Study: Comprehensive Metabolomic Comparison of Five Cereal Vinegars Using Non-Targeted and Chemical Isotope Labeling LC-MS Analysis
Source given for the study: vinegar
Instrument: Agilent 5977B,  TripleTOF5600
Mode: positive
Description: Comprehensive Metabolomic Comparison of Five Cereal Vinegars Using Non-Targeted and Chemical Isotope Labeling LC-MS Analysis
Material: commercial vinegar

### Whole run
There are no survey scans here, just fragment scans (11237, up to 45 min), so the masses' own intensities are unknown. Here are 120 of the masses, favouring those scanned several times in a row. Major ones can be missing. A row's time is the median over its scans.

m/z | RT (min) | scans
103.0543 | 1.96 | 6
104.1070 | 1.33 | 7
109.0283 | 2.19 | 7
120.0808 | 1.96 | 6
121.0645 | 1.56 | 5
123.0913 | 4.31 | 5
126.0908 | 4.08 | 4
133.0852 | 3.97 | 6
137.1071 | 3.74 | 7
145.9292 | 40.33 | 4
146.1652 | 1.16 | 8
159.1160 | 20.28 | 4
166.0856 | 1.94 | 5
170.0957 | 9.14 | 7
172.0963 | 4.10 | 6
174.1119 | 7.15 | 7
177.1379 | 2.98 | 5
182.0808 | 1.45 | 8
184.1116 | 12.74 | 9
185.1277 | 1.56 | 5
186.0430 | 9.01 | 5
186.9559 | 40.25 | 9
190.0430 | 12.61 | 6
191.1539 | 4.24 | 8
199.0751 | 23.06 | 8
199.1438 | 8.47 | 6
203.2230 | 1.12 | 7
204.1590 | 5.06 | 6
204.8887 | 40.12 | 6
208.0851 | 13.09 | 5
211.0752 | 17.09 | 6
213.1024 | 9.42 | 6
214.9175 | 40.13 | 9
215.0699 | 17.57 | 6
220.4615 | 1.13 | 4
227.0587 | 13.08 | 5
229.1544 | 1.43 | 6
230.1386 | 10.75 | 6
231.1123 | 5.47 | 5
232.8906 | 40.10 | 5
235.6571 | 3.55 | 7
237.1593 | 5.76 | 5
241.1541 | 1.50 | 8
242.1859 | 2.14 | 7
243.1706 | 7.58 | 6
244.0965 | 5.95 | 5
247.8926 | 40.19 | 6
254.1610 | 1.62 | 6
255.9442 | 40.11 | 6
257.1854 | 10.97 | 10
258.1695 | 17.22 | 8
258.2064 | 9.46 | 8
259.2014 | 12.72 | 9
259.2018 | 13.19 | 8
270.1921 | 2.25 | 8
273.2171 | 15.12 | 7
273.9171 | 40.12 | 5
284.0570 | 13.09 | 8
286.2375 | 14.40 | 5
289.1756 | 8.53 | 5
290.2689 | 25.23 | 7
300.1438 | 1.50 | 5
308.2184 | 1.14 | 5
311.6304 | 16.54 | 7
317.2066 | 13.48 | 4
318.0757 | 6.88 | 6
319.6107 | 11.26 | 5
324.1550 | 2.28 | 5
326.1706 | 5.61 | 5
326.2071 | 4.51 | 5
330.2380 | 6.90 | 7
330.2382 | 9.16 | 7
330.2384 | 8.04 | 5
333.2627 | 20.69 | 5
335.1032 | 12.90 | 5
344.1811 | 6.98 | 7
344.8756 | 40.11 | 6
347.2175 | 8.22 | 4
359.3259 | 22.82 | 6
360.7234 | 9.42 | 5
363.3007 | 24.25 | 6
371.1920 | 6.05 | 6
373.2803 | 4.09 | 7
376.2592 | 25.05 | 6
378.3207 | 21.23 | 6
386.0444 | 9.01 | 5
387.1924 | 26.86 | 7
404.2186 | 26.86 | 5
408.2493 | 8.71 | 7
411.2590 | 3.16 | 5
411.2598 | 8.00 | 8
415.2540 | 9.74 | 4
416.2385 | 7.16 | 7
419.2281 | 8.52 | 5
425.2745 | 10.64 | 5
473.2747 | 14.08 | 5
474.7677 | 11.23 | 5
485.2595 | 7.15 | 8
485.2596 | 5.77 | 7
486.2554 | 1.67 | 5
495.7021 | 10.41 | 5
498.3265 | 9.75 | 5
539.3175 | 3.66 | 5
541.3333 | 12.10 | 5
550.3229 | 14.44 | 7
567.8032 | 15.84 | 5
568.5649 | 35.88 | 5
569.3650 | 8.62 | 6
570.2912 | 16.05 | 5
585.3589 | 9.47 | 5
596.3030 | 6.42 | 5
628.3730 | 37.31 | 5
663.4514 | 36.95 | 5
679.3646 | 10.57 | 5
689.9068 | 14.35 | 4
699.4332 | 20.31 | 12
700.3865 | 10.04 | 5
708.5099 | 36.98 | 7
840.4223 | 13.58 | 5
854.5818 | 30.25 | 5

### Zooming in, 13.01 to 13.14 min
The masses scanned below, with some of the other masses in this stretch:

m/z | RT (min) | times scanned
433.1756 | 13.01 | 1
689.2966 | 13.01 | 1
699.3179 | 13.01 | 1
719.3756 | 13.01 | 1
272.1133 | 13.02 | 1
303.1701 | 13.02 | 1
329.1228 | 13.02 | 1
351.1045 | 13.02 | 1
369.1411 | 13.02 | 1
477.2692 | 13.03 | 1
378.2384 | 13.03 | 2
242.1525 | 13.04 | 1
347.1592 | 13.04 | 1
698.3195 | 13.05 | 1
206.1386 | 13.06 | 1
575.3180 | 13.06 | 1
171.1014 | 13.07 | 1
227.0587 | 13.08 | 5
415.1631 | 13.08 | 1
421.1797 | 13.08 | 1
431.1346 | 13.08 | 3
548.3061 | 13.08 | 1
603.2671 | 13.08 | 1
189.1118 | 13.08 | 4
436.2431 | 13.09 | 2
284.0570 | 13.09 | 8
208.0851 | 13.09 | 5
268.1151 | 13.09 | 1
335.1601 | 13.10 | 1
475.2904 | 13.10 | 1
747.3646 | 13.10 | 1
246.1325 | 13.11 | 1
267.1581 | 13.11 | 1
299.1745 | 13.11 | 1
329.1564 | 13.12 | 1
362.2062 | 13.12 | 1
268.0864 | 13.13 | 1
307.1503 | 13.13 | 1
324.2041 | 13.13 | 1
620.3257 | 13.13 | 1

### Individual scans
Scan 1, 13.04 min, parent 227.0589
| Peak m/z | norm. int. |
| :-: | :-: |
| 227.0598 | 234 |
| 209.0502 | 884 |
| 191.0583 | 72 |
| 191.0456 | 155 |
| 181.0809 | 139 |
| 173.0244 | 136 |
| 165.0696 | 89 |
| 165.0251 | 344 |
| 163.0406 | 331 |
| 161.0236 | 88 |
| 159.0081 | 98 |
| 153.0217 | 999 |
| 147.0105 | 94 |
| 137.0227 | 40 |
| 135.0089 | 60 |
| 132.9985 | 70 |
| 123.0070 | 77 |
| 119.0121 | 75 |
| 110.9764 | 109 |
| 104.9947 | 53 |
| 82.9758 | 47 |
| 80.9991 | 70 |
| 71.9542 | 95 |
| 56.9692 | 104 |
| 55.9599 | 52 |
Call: Ion formula probably C8H11N4O2S+.

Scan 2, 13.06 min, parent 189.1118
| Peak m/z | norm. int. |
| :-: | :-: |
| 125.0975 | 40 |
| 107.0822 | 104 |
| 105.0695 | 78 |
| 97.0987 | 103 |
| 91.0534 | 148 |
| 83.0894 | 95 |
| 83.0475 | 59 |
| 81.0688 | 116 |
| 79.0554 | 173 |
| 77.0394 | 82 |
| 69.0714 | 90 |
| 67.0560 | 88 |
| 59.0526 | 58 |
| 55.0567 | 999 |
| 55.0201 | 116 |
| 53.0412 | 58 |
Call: Composition C9H17O4+; not identified further. This scan alone may not settle the call. Some main peaks are unassigned, so the spectrum may be mixed.

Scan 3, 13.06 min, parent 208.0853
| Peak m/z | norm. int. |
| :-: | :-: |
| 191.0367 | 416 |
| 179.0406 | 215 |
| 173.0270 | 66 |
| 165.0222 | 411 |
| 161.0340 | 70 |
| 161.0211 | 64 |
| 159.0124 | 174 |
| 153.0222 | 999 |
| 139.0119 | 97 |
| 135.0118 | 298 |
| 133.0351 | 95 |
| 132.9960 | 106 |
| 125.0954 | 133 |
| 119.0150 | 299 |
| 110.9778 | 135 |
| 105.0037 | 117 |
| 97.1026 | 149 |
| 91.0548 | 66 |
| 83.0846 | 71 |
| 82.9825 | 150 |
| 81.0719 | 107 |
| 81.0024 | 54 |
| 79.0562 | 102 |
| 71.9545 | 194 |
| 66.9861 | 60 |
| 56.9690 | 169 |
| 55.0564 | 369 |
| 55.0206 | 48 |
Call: Fragments with one fitting formula: 91.0548 C7H7+. No confident formula. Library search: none.

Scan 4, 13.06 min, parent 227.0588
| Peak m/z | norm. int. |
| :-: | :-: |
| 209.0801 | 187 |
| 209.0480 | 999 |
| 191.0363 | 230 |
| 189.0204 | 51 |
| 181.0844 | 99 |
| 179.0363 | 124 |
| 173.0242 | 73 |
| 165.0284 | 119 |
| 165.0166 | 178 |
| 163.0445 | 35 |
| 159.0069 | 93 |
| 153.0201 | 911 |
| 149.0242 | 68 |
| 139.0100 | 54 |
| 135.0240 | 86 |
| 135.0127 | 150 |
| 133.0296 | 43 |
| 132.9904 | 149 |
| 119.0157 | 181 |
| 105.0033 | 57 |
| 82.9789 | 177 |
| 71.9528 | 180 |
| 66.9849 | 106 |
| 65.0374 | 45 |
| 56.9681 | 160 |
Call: Likely calcium adduct ion: CaC9H15O4+. This scan alone may not settle the call.

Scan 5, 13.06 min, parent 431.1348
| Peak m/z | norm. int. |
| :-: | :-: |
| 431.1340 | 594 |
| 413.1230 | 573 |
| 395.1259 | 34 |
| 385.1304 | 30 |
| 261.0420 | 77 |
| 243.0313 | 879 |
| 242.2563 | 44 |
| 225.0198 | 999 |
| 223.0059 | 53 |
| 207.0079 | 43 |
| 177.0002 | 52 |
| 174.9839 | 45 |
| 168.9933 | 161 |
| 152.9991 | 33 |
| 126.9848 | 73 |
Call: Likely iron adduct ion: FeC18H31O8+.

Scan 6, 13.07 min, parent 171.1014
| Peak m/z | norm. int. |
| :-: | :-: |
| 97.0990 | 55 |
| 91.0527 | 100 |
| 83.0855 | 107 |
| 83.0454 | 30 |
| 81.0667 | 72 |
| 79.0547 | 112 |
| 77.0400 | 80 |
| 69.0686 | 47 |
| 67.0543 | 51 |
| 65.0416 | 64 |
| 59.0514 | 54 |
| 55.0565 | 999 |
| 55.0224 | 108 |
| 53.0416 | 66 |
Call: Composition C9H15O3+; not identified further. This scan alone may not settle the call. Some main peaks are unassigned, so the spectrum may be mixed.

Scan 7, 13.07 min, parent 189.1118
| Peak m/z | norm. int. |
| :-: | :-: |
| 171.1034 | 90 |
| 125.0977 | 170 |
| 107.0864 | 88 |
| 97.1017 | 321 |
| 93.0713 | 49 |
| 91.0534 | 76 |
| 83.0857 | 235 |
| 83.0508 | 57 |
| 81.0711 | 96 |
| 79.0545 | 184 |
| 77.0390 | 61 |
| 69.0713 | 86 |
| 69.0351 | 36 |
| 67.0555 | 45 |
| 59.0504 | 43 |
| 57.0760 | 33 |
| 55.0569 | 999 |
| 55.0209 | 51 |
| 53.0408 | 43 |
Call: Composition C9H17O4+; not identified further. This scan alone may not settle the call. Some main peaks are unassigned, so the spectrum may be mixed.

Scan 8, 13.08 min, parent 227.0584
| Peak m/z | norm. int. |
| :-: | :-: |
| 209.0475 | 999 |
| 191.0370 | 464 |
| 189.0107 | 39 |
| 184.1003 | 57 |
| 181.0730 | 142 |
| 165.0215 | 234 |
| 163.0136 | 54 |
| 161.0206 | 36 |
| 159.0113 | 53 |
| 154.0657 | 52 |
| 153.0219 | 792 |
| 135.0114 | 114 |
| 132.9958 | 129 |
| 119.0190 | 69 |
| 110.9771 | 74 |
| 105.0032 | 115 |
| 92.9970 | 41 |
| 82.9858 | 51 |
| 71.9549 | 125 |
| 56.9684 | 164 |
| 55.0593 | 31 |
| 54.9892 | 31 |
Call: Likely calcium adduct ion: CaC9H15O4+.

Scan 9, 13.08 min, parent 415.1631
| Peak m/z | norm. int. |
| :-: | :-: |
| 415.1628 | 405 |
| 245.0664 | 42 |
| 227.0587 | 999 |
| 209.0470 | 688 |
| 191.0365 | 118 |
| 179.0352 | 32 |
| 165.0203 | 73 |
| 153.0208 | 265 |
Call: Likely metal adduct ion.

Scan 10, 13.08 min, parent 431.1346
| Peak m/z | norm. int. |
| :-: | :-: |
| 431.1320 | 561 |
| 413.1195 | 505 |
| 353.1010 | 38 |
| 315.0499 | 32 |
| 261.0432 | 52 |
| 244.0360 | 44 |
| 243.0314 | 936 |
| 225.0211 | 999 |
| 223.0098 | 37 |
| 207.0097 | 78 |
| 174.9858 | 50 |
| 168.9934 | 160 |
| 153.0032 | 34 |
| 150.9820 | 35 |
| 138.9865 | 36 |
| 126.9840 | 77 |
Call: Likely iron adduct ion: FeC18H31O8+.

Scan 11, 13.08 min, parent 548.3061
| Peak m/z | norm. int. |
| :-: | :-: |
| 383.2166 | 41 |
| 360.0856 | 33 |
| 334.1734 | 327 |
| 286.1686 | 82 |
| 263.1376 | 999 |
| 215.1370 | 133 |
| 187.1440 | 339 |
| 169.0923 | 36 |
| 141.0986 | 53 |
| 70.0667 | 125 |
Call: C27H42N5O7+; most likely C27H41N5O7 as [M+H]+. No structure assigned. Likely class: Polypeptides.
Peak formulas, by exact mass:
187.1440 = C9H19N2O2+
334.1734 = C12H24N5O6+
Chance of each structure for C27H41N5O7 [M+H]+:
CCC(C)C(NC(=O)C(N)C(C)O)C(=O)NC(C)C(=O)N1CCCC1C(=O)NC(Cc1ccccc1)C(=O)O (in silico) 0.05
CC(C)CC(NC(=O)C(N)C(C)O)C(=O)NC(C)C(=O)N1CCCC1C(=O)NC(Cc1ccccc1)C(=O)O (in silico) 0.05
not listed 0.90

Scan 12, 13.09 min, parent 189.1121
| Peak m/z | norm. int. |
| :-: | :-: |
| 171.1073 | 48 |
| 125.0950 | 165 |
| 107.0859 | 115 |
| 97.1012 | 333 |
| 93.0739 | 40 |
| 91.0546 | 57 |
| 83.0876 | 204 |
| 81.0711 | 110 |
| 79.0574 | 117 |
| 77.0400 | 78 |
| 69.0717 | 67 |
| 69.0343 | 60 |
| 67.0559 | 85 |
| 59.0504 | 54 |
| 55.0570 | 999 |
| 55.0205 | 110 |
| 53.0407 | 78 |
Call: Composition C9H17O4+; not identified further. This scan alone may not settle the call. Some main peaks are unassigned, so the spectrum may be mixed.

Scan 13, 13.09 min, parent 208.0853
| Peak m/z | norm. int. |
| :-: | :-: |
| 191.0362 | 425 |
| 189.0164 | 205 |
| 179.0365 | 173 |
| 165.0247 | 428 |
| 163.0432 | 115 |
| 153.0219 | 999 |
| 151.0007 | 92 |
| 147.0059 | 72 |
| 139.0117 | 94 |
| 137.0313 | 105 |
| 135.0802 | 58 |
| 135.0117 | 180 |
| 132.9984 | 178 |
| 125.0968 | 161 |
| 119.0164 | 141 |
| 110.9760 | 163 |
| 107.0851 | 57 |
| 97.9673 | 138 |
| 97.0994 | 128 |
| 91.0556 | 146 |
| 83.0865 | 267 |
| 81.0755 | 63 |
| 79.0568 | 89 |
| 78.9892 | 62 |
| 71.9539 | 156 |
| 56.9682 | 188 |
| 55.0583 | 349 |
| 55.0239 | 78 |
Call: No confident formula. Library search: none.

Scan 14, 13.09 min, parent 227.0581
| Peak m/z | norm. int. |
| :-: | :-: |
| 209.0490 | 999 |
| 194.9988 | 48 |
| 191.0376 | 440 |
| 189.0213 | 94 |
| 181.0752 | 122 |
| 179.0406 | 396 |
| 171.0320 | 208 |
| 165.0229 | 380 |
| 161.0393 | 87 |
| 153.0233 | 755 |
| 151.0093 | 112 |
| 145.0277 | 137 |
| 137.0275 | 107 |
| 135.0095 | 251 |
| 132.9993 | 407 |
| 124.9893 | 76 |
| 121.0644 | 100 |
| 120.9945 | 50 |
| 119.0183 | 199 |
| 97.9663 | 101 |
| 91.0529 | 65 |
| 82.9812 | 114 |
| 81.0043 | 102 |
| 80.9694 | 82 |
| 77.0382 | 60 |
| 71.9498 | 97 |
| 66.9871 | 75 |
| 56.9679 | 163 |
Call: Likely calcium adduct ion: CaC9H15O4+. This scan alone may not settle the call.

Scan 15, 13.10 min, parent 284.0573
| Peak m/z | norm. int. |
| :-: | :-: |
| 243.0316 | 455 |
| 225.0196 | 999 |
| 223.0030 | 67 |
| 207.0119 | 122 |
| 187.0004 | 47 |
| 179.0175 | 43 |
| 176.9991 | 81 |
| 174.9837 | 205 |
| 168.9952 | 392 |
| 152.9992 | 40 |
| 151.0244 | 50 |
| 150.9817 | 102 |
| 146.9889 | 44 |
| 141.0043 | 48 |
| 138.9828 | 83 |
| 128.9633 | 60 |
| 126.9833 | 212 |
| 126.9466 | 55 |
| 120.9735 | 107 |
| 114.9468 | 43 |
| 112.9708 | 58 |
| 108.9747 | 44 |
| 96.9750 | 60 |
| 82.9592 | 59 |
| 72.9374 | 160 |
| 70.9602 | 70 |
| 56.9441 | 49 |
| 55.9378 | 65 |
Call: Ranked ion formulas (unconfirmed): C10H13F3NO3S+, score 0.28. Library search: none.

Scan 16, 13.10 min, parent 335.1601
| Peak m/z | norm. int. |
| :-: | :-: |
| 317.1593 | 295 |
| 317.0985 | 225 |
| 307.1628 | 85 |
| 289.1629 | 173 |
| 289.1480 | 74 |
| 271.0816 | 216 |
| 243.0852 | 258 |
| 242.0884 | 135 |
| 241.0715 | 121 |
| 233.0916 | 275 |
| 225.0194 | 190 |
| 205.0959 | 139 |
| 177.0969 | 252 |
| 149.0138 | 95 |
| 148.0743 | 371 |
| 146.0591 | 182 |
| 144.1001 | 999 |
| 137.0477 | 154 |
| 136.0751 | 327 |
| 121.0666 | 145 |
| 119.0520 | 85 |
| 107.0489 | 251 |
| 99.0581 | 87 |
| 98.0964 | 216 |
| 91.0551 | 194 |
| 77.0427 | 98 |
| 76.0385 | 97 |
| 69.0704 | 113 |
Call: Ion formula probably C17H23N2O5+.

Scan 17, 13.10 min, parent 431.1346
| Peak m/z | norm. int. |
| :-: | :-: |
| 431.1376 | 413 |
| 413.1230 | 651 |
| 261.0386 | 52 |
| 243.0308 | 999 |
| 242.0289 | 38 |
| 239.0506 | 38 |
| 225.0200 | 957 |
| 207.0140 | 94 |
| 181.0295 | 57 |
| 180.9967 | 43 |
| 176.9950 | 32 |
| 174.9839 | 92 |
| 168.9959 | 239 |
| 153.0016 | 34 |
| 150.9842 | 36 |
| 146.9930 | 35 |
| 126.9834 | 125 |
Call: Likely iron adduct ion: FeC18H31O8+.

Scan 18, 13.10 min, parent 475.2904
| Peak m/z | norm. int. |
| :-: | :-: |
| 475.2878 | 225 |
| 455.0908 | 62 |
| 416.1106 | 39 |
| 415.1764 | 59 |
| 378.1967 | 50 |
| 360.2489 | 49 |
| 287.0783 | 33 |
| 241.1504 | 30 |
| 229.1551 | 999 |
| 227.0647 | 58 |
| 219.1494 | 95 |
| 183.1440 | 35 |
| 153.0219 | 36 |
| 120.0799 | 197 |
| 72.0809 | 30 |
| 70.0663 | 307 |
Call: C25H39N4O5+; most likely C25H38N4O5 as [M+H]+. No structure assigned.
Peak formulas, by exact mass:
70.0663 = C4H8N+
120.0799 = C8H10N+
219.1494 = C13H19N2O+
229.1551 = C11H21N2O3+
360.2489 = C17H34N3O5+
475.2878 = C25H39N4O5+ precursor
Chance of each structure for C25H38N4O5 [M+H]+:
CCC(C)C(NC(=O)C1CCCN1C(=O)C(Cc1ccccc1)NC(=O)C(N)C(C)C)C(=O)O (in silico) 0.08
CC(C)CC(NC(=O)C1CCCN1C(=O)C(Cc1ccccc1)NC(=O)C(N)C(C)C)C(=O)O (in silico) 0.07
not listed 0.85

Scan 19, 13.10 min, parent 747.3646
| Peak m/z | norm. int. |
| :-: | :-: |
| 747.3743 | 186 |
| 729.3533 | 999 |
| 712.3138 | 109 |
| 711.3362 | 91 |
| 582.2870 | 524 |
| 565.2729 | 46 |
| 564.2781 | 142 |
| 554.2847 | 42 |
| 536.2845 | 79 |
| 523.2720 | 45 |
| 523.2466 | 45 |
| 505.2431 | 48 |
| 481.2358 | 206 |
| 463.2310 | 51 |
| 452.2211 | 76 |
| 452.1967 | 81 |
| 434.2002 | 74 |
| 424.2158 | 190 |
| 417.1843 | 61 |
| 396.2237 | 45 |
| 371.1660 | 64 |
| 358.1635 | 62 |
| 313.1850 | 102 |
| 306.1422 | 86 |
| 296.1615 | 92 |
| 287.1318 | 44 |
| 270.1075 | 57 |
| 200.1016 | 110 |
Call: No confident formula. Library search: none.

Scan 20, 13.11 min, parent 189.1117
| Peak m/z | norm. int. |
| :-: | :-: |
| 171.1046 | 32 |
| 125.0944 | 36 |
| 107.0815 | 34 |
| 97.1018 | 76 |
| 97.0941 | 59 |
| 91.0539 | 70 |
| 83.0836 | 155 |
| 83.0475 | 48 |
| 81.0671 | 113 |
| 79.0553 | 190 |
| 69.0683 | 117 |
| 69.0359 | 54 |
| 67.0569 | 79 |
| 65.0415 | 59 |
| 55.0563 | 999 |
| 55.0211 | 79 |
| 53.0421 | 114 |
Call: Composition C9H17O4+; not identified further. This scan alone may not settle the call. Some main peaks are unassigned, so the spectrum may be mixed.

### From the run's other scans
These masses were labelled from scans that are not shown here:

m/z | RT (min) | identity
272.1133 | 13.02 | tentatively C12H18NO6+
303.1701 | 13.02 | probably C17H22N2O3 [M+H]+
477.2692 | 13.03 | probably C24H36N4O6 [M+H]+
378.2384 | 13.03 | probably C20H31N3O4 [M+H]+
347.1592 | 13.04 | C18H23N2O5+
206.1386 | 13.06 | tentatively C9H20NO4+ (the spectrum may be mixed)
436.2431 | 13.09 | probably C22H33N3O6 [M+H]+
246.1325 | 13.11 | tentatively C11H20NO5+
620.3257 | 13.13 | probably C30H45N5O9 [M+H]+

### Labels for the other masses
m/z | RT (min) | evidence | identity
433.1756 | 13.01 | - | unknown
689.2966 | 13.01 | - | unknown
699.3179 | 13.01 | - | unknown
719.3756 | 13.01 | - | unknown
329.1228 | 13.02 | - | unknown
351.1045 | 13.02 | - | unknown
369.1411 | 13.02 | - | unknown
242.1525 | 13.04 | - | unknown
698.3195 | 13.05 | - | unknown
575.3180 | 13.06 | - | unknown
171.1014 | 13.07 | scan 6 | probably C9H15O3+ (the spectrum may be mixed)
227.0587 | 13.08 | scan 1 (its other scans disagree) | tentatively C8H11N4O2S+
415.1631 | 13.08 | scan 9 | probably a metal adduct ion
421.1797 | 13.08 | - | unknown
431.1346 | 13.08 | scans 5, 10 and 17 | probably an iron adduct ion
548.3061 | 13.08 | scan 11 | probably C27H41N5O7 [M+H]+
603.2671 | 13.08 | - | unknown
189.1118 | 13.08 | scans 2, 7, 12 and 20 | probably C9H17O4+ (the spectrum may be mixed)
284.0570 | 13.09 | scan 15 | unknown
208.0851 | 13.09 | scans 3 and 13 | unknown
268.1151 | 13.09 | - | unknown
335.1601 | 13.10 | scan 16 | tentatively C17H23N2O5+
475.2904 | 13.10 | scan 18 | probably C25H38N4O5 [M+H]+
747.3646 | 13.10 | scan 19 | unknown
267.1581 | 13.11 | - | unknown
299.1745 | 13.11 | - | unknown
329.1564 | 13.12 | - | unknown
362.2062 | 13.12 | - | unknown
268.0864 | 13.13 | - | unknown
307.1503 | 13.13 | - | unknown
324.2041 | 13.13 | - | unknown